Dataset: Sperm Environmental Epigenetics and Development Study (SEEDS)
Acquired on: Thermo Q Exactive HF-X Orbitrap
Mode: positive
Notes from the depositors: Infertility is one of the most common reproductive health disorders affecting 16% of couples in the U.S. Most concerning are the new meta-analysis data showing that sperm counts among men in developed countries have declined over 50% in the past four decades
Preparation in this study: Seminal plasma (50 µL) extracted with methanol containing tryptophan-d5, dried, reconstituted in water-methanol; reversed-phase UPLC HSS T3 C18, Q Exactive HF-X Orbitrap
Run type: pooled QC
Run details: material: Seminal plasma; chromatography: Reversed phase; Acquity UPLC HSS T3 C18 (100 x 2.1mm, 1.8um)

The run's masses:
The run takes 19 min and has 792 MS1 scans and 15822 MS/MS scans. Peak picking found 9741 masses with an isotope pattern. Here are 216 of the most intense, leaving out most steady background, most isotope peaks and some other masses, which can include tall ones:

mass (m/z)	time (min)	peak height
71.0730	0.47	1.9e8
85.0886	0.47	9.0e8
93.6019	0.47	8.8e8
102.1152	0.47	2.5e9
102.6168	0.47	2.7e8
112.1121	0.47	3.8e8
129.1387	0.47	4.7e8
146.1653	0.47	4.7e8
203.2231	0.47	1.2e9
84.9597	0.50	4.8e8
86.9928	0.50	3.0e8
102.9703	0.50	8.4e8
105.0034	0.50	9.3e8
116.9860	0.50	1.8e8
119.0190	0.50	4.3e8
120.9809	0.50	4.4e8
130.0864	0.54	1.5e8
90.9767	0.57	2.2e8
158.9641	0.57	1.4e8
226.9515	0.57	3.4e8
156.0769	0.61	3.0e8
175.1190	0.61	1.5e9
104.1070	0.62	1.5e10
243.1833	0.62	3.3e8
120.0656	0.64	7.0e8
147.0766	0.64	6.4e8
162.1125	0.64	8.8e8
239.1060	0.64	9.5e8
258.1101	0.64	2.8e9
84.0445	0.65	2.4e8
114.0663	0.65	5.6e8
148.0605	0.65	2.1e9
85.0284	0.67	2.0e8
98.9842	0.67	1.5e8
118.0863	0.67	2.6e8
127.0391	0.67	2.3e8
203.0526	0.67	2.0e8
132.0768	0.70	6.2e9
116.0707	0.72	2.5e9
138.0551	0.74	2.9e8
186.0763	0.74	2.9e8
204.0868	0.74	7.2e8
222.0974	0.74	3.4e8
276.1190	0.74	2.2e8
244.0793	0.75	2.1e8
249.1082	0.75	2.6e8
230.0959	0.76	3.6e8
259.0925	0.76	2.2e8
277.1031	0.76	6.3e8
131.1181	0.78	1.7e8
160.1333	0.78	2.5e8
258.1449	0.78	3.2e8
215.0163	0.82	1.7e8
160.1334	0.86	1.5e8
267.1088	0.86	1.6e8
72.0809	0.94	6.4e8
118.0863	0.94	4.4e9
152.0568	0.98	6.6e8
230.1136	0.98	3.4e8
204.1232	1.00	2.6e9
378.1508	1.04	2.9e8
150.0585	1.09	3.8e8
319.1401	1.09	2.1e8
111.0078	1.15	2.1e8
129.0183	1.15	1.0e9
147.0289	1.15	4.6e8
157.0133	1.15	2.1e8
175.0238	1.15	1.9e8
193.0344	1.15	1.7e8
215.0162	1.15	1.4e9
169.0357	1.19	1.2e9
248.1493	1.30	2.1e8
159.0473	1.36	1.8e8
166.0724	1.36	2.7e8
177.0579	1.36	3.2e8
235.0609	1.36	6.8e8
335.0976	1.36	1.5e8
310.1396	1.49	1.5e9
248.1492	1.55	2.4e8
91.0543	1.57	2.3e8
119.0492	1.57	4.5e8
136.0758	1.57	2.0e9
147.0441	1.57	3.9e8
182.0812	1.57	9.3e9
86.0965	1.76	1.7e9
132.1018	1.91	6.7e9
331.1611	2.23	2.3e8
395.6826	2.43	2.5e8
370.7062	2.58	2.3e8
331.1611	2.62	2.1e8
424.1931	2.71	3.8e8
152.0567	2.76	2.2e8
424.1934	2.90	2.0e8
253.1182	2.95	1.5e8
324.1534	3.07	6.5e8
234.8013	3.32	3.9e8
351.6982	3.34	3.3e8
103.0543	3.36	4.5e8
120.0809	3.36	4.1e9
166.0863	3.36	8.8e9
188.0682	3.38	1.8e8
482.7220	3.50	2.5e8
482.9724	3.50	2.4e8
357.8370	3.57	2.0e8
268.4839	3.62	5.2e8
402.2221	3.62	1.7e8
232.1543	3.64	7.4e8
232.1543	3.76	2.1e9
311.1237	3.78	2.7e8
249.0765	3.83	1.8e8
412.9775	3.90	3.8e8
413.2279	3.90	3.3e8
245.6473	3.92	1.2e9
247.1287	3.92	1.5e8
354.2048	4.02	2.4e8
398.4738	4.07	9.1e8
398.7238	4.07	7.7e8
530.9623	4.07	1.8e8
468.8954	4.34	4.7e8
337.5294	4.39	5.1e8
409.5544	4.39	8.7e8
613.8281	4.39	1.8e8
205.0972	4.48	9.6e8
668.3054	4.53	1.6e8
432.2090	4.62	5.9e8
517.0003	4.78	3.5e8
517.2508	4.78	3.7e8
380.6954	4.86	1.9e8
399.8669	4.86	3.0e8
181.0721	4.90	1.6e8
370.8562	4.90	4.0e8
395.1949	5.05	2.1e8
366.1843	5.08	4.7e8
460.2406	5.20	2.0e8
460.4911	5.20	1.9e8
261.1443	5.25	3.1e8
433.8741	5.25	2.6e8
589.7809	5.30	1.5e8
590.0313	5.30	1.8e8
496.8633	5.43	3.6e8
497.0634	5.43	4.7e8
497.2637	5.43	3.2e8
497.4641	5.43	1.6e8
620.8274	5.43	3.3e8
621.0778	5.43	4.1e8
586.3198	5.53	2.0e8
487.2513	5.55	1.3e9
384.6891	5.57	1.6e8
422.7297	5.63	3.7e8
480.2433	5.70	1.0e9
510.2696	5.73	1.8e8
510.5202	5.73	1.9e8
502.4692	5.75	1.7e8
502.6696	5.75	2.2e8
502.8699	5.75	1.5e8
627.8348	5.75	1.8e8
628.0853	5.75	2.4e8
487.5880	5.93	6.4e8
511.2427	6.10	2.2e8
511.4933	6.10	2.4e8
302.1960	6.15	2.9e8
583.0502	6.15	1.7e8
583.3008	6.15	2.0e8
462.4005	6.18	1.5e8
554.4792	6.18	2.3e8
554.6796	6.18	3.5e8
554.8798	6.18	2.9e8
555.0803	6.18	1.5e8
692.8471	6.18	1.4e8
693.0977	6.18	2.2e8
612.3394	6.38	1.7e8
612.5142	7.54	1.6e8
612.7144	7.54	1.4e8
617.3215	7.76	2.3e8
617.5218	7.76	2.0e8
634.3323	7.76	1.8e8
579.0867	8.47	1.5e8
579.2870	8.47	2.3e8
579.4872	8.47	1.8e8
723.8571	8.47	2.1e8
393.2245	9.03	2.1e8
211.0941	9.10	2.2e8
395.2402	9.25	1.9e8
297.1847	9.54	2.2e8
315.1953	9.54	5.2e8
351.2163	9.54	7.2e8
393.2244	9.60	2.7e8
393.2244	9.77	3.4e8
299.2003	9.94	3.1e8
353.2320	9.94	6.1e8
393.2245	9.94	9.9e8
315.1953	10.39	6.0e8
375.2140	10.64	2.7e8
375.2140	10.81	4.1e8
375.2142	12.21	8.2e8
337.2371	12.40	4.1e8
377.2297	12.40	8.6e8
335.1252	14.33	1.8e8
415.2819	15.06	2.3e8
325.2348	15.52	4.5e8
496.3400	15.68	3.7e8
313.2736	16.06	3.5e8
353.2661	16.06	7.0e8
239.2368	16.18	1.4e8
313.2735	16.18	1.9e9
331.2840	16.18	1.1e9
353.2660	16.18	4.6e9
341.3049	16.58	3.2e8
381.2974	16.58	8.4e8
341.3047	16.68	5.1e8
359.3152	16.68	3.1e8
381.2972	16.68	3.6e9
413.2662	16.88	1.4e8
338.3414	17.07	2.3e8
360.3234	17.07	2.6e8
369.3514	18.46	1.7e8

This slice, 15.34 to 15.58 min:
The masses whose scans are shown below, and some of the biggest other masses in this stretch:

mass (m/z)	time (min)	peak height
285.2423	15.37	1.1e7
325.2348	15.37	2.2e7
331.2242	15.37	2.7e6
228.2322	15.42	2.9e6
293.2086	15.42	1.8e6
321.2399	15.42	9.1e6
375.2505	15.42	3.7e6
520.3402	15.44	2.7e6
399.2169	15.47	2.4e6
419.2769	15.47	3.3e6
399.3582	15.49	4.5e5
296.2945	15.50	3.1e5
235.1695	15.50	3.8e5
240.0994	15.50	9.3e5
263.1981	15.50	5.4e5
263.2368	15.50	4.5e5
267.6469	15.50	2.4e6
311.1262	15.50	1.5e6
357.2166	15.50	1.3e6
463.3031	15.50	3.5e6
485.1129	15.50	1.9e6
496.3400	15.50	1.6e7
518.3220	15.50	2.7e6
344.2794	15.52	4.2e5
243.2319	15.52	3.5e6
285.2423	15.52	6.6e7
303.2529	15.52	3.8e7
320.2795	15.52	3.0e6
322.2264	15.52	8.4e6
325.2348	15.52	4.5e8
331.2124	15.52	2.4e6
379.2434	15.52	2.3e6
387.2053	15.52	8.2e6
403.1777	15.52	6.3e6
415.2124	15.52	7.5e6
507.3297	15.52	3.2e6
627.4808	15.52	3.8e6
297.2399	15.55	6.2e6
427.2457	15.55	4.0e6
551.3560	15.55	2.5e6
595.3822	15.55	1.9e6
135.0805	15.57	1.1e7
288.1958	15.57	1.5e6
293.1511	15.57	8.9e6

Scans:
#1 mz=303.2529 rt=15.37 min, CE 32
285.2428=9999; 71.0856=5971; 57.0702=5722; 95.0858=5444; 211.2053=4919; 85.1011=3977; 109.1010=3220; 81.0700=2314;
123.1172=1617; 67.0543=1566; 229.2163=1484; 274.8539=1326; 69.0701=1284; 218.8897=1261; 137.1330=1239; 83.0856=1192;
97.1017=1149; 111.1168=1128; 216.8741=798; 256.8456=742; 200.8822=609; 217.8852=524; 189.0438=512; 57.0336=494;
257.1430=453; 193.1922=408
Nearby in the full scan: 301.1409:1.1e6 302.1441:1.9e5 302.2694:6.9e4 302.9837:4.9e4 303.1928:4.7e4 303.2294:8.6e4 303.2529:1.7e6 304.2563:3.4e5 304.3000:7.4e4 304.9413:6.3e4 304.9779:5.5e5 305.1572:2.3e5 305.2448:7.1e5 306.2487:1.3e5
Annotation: Lipid MG 14:0 (C17H34O4, [M+H]+), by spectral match. The spectrum gives chain length, not branching or attachment site.
Peaks:
  57.0336 = C3H5O+
  57.0702 = C4H9+
  67.0543 = C5H7+
  69.0701 = C5H9+
  71.0856 = C5H11+
  81.0700 = C6H9+
  83.0856 = C6H11+
  85.1011 = C6H13+
  95.0858 = C7H11+
  97.1017 = C7H13+
  109.1010 = C8H13+
  111.1168 = C8H15+
  123.1172 = C9H15+
  137.1330 = C10H17+
  211.2053 = C14H27O+ (loss of C3H8O3)
  229.2163 = C14H29O2+ (loss of C3H6O2)
  285.2428 = C17H33O3+ (loss of H2O)

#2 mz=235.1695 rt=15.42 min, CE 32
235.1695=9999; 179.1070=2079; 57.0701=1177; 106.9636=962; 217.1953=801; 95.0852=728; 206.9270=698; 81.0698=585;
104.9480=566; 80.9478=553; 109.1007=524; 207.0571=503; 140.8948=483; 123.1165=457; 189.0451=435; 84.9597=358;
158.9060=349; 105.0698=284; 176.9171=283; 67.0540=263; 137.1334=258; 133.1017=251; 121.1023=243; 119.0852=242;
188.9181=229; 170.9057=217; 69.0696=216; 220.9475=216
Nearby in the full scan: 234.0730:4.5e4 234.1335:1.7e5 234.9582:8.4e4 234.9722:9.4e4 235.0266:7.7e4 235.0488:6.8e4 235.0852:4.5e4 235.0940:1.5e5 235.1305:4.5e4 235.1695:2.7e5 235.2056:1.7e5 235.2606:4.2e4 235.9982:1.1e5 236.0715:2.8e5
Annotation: Composition C15H23O2+; not identified further.
Peaks:
  57.0701 = C4H9+
  67.0540 = C5H7+
  69.0696 = C5H9+
  81.0698 = C6H9+
  95.0852 = C7H11+
  105.0698 = C8H9+
  109.1007 = C8H13+
  119.0852 = C9H11+
  123.1165 = C9H15+
  133.1017 = C10H13+
  137.1334 = C10H17+ (loss of C5H6O2)
  179.1070 = C11H15O2+ (loss of C4H8)
  235.1695 = C15H23O2+ precursor
Structure candidates for C15H22O2 [M+H]+, most likely first:
  3,5-Ditert-butyl-4-hydroxybenzaldehyde, CC(C)(C)c1cc(C=O)cc(C(C)(C)C)c1O: 0.10
  C=C1CCCC(C)(C)C1C=CC(C)=CC(=O)O: 0.08
  C=CC(C)(O)C=CC1C(C)=CC(=O)CC1(C)C: 0.04
  something else: 0.78

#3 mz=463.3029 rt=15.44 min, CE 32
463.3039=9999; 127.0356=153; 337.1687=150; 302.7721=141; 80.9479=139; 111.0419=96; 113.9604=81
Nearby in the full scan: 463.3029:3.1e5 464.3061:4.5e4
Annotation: Best ion formula, uncertain: C25H44NaO6+. This scan alone may not settle the call.

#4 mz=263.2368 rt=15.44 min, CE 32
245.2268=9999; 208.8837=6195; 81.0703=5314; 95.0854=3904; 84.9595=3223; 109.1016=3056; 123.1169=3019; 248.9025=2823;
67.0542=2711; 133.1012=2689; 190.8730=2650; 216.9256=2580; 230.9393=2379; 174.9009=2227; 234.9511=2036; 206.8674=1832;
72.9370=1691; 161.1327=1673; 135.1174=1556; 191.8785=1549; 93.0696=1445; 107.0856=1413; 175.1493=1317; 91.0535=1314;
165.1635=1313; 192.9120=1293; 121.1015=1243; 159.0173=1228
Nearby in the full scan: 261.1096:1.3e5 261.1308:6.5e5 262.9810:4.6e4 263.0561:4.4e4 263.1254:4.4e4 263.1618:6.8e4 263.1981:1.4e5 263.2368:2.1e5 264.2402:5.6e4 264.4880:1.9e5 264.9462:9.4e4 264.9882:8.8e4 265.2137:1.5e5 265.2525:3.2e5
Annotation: Composition C18H31O+; not identified further.
Peaks:
  67.0542 = C5H7+
  81.0703 = C6H9+
  91.0535 = C7H7+
  93.0696 = C7H9+
  95.0854 = C7H11+
  107.0856 = C8H11+
  109.1016 = C8H13+
  121.1015 = C9H13+
  123.1169 = C9H15+
  133.1012 = C10H13+
  135.1174 = C10H15+
  161.1327 = C12H17+
  165.1635 = C12H21+ (loss of C6H10O)
  245.2268 = C18H29+ (loss of H2O)

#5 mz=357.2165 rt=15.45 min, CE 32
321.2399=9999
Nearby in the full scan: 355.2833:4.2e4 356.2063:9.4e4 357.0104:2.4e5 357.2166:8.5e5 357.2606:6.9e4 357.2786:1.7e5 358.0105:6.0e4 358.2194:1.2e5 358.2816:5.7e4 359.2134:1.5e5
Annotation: Best ion formula, uncertain: C18H35ClNaO3+.
Peaks:
  321.2399 = C18H34NaO3+ (loss of HCl)
Structure candidates for C18H35ClO3 [M+Na]+, most likely first:
  CCCCCCC(O)C(Cl)CCCCCCCCCC(=O)O: 0.06
  CCCCCCC(Cl)C(O)CCCCCCCCCC(=O)O: 0.03
  9-Chloro-10-hydroxyoctadecanoic acid, CCCCCCCCC(O)C(Cl)CCCCCCCC(=O)O: 0.03
  something else: 0.88

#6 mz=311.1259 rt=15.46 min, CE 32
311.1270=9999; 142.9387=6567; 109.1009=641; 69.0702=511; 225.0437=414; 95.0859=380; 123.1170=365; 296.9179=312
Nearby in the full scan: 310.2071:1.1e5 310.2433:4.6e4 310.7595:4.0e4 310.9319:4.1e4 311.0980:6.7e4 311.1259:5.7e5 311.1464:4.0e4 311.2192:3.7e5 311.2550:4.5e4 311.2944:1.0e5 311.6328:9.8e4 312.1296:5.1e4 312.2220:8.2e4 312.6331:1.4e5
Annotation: Small ions: 123.1170 C9H15+, 109.1009 C8H13+, 95.0859 C7H11+, 69.0702 C5H9+. Formula: undetermined. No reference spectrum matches. The spectrum may be mixed.

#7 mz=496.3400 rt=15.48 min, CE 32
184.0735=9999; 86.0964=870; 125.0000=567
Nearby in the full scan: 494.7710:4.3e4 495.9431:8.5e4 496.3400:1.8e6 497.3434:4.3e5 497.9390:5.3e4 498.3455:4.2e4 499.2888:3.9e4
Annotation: Composition C24H51NO7P+; not identified further. Class: Glycerophospholipids.
Peaks:
  86.0964 = C5H12N+
  125.0000 = C2H6O4P+
  184.0735 = C5H15NO4P+

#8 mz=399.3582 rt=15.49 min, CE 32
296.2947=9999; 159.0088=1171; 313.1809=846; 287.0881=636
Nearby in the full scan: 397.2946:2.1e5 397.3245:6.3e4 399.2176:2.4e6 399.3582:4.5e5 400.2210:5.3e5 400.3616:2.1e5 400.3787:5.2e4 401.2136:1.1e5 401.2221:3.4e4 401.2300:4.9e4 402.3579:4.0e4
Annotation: Likely pendecamaine, CCCCCCCCCCCCCCCC(=O)NCCC[N+](C)(C)CC(=O)[O-] or a close isomer (C23H46N2O3, [M+H]+). Class: Carboxylic acids and derivatives. The spectrum may be mixed.
Peaks:
  296.2947 = C19H38NO+

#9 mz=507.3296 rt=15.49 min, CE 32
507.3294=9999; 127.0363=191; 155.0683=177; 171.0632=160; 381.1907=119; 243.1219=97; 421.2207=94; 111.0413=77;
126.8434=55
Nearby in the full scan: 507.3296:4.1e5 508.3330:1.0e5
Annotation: Ion C27H48NaO7+, likely [M+Na]+ of C27H48O7; structure open. Class: Benzene and substituted derivatives.
Peaks:
  111.0413 = C4H8NaO2+
  127.0363 = C4H8NaO3+
  155.0683 = C6H12NaO3+
  171.0632 = C6H12NaO4+
  421.2207 = C21H34NaO7+ (loss of C6H14)
  507.3294 = C27H48NaO7+ precursor
Structure candidates for C27H48O7 [M+Na]+, most likely first:
  CCCCCCC(C)(C)c1ccc(OCCOCCOCCOCCOCCOCCO)cc1: 0.48
  CCC(C)(C)CC(C)(C)c1ccc(OCCOCCOCCOCCOCCOCCO)cc1 (in silico): 0.03
  something else: 0.49

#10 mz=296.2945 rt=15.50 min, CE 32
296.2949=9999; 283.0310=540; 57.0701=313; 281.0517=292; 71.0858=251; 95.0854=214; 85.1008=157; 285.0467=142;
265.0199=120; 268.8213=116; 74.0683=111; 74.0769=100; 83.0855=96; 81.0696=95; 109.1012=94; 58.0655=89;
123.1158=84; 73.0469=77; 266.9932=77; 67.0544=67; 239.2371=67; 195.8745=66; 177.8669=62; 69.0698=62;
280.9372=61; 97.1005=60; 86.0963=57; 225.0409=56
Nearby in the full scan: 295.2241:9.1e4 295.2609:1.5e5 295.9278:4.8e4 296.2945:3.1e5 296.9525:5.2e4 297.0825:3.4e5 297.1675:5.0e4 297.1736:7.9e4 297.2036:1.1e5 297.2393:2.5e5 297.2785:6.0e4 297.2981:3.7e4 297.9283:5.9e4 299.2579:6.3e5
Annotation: Composition C19H38NO+; not identified further. This scan alone may not settle the call.

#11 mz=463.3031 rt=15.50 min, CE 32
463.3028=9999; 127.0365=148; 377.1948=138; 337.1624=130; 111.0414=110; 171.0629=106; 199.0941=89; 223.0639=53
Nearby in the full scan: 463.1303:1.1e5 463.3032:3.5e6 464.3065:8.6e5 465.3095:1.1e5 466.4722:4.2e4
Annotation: Ion C25H44NaO6+, likely [M+Na]+ of C25H44O6; structure open.
Peaks:
  111.0414 = C4H8NaO2+
  127.0365 = C4H8NaO3+
  171.0629 = C6H12NaO4+
  199.0941 = C8H16NaO4+
  337.1624 = C16H26NaO6+
  377.1948 = C19H30NaO6+ (loss of C6H14)
  463.3028 = C25H44NaO6+ precursor
Structure candidates for C25H44O6 [M+Na]+, most likely first:
  CCCCCCC(C)(C)c1ccc(OCCOCCOCCOCCOCCO)cc1: 0.23
  CCC(C)(C)CC(C)(C)c1ccc(OCCOCCOCCOCCOCCO)cc1 (in silico): 0.03
  something else: 0.74

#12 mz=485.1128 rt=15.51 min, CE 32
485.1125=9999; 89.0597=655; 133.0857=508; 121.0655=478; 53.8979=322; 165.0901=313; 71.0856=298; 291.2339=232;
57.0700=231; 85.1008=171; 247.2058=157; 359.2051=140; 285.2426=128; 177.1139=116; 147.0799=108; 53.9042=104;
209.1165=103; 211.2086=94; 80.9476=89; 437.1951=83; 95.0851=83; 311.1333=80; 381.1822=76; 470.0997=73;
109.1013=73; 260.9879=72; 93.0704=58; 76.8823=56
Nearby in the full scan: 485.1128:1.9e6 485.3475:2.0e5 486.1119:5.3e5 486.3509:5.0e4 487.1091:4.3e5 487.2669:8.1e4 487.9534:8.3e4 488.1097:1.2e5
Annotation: Small ions: 133.0857 C6H13O3+, 109.1013 C8H13+, 95.0851 C7H11+, 93.0704 C7H9+, 89.0597 C4H9O2+, 85.1008 C6H13+, 71.0856 C5H11+, 57.0700 C4H9+. Possible markers: 133.0857 (polyethylene glycol unit), 89.0597 (polyethylene glycol unit). Formula: undetermined. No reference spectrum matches.

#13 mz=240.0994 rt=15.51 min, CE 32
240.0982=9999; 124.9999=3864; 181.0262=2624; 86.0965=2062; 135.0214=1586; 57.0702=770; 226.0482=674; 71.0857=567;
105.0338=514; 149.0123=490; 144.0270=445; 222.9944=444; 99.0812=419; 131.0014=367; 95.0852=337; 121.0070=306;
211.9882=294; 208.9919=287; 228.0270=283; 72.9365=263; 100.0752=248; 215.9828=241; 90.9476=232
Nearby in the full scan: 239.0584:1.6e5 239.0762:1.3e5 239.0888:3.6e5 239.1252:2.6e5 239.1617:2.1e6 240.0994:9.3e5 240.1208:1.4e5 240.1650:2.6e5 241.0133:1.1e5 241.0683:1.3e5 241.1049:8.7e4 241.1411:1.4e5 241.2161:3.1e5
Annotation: Precursor loses C3H9N to 181.0262, C2H8NO4P to 99.0812. Tentative formulas, best first: C8H19NO5P+, score 0.60. The first would be C8H18NO5P as [M+H]+. Under C8H19NO5P+: fragments: 181.0262 C5H10O5P+, 135.0214 C4H8O3P+, 124.9999 C2H6O4P+, 105.0338 C7H5O+, 100.0752 C5H10NO+, 99.0812 C6H11O+, 95.0852 C7H11+, 86.0965 C5H12N+, 71.0857 C5H11+, 57.0702 C4H9+. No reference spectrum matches.

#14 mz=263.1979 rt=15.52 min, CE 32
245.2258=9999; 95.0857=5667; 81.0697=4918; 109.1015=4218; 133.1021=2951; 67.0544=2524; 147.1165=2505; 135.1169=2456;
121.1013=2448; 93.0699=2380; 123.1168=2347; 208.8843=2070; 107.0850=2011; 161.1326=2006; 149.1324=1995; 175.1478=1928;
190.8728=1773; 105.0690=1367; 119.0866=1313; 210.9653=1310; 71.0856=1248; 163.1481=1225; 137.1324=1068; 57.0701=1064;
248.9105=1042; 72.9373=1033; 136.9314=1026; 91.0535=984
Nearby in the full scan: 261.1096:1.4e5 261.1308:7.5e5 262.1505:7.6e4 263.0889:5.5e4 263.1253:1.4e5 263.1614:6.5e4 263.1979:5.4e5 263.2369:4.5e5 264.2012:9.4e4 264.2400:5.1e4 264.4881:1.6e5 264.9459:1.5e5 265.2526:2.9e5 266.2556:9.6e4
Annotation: Best ion formula, uncertain: C13H23N6+. The call may need more than this one scan. The spectrum may be mixed.
Peaks:
  57.0701 = C4H9+
  67.0544 = C5H7+
  71.0856 = C5H11+
  81.0697 = C6H9+
  91.0535 = C7H7+
  93.0699 = C7H9+
  95.0857 = C7H11+
  105.0690 = C8H9+
  107.0850 = C8H11+
  109.1015 = C8H13+
  119.0866 = C9H11+
  121.1013 = C9H13+
  123.1168 = C9H15+
Structure candidates for C13H22N6 [M+H]+, most likely first:
  CC(C)(C)Nc1nc(NC2CC2)nc(NC2CC2)n1 (in silico): 0.11
  something else: 0.89

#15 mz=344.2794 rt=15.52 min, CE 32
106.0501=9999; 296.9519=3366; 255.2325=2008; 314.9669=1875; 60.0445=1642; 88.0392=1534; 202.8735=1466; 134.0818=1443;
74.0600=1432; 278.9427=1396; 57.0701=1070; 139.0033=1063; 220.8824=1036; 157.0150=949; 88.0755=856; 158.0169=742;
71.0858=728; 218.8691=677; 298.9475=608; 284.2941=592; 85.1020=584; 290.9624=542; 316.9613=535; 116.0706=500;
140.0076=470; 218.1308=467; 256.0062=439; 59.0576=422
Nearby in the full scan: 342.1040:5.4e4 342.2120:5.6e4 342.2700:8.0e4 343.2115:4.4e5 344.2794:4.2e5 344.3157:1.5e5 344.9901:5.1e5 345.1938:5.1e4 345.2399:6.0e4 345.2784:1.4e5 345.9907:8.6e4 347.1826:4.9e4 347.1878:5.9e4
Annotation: Composition C19H38NO4+; not identified further.
Peaks:
  57.0701 = C4H9+
  60.0445 = C2H6NO+
  71.0858 = C5H11+
  74.0600 = C3H8NO+
  85.1020 = C6H13+
  88.0392 = C3H6NO2+
  88.0755 = C4H10NO+
  106.0501 = C3H8NO3+
  116.0706 = C5H10NO2+
  134.0818 = C5H12NO3+
  255.2325 = C16H31O2+ (loss of C3H7NO2)

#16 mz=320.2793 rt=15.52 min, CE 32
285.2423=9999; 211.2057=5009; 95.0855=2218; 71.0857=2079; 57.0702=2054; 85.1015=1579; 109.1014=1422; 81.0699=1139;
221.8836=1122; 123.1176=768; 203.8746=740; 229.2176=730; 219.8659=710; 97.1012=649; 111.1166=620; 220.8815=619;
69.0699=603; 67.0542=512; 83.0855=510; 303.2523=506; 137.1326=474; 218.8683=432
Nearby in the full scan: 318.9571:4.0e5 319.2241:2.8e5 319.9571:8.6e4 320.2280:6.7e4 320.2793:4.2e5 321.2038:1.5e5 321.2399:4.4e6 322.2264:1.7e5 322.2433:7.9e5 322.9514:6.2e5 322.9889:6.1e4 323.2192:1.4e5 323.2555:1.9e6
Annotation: Elutes with scan 1, and the two masses fit one molecule, C17H34O4, as [M+H]+ there and [M+NH4]+ here. Likely the lipid MG 14:0 (C17H34O4, [M+NH4]+).
Peaks:
  57.0702 = C4H9+
  67.0542 = C5H7+
  69.0699 = C5H9+
  71.0857 = C5H11+
  81.0699 = C6H9+
  83.0855 = C6H11+
  85.1015 = C6H13+
  95.0855 = C7H11+
  97.1012 = C7H13+
  109.1014 = C8H13+
  111.1166 = C8H15+
  123.1176 = C9H15+
  137.1326 = C10H17+
  211.2057 = C14H27O+
  285.2423 = C17H33O3+ (loss of H2O + NH3)
  303.2523 = C17H35O4+ (loss of NH3)

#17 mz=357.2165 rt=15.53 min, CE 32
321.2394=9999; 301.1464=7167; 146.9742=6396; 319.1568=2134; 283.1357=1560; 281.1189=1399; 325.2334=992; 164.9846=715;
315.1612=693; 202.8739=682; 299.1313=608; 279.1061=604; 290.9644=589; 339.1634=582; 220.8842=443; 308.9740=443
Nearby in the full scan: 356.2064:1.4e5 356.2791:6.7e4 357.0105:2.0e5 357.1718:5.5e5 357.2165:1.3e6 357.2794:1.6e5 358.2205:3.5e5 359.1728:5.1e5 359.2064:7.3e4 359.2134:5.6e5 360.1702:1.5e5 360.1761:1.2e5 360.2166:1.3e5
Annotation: Best ion formula, uncertain: C18H35ClNaO3+. This scan alone may not settle the call. Some main peaks are unassigned, so the spectrum may be mixed.

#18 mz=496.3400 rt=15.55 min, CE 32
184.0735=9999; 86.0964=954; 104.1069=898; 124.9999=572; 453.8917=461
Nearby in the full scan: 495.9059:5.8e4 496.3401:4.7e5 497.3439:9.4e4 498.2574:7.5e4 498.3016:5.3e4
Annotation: Fragments are those of a lysophosphatidylcholine. Mass fits LPC 16:0, C24H50NO7P, as [M+H]+.
Peaks:
  86.0964 = C5H12N+
  104.1069 = C5H14NO+
  124.9999 = C2H6O4P+
  184.0735 = C5H15NO4P+

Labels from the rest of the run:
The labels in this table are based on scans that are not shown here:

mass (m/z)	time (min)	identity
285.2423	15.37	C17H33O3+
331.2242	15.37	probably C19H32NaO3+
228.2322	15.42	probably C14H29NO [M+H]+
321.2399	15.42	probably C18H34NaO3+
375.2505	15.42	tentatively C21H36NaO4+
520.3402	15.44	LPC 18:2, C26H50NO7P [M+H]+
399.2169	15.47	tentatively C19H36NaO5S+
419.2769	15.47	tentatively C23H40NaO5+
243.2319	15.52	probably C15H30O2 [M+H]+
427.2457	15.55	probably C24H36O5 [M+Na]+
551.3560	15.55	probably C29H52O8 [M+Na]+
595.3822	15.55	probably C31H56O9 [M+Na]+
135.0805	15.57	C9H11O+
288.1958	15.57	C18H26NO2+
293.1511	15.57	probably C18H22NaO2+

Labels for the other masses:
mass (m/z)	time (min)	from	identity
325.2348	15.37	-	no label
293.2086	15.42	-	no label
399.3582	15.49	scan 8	likely pendecamaine or an isomer, C23H46N2O3 [M+H]+ (the spectrum may be mixed), usually a lab contaminant
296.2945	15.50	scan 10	probably C19H38NO+
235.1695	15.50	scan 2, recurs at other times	C15H23O2+ (perhaps background, or a peak's tail)
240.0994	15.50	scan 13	no label
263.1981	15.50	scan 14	tentatively C13H23N6+ (the spectrum may be mixed)
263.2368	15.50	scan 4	C18H31O+
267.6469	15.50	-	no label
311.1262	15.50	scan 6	no label
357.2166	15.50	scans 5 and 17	tentatively C18H35ClNaO3+
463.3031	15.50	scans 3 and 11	probably C25H44O6 [M+Na]+
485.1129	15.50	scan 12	no label
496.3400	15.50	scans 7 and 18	LPC 16:0, C24H50NO7P [M+H]+
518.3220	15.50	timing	probably [M+Na]+ of the molecule that gives 496.3400 (LPC 16:0)
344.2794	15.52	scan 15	C19H38NO4+
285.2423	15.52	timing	probably [M+H-H2O]+ of the molecule that gives 303.2529 (putatively MG 14:0)
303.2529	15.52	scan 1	putatively MG 14:0, C17H34O4 [M+H]+
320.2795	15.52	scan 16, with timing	probably [M+NH4]+ of the molecule that gives 303.2529 (putatively MG 14:0)
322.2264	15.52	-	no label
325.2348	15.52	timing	probably [M+Na]+ of the molecule that gives 303.2529 (putatively MG 14:0)
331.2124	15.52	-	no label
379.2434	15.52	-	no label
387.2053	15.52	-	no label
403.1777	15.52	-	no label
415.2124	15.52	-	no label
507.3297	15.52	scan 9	probably C27H48O7 [M+Na]+
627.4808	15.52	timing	probably [2M+Na]+ of the molecule that gives 303.2529 (putatively MG 14:0)
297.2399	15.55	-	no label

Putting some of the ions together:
- At 15.50 min, 2 masses probably come from one molecule, LPC 16:0 (C24H50NO7P): 496.3400 [M+H]+ and 518.3220 [M+Na]+.
- At 15.52 min, 5 masses probably come from one molecule, putatively MG 14:0 (C17H34O4): 303.2529 [M+H]+, 325.2348 [M+Na]+, 320.2795 [M+NH4]+, 285.2423 [M+H-H2O]+ and 627.4808 [2M+Na]+.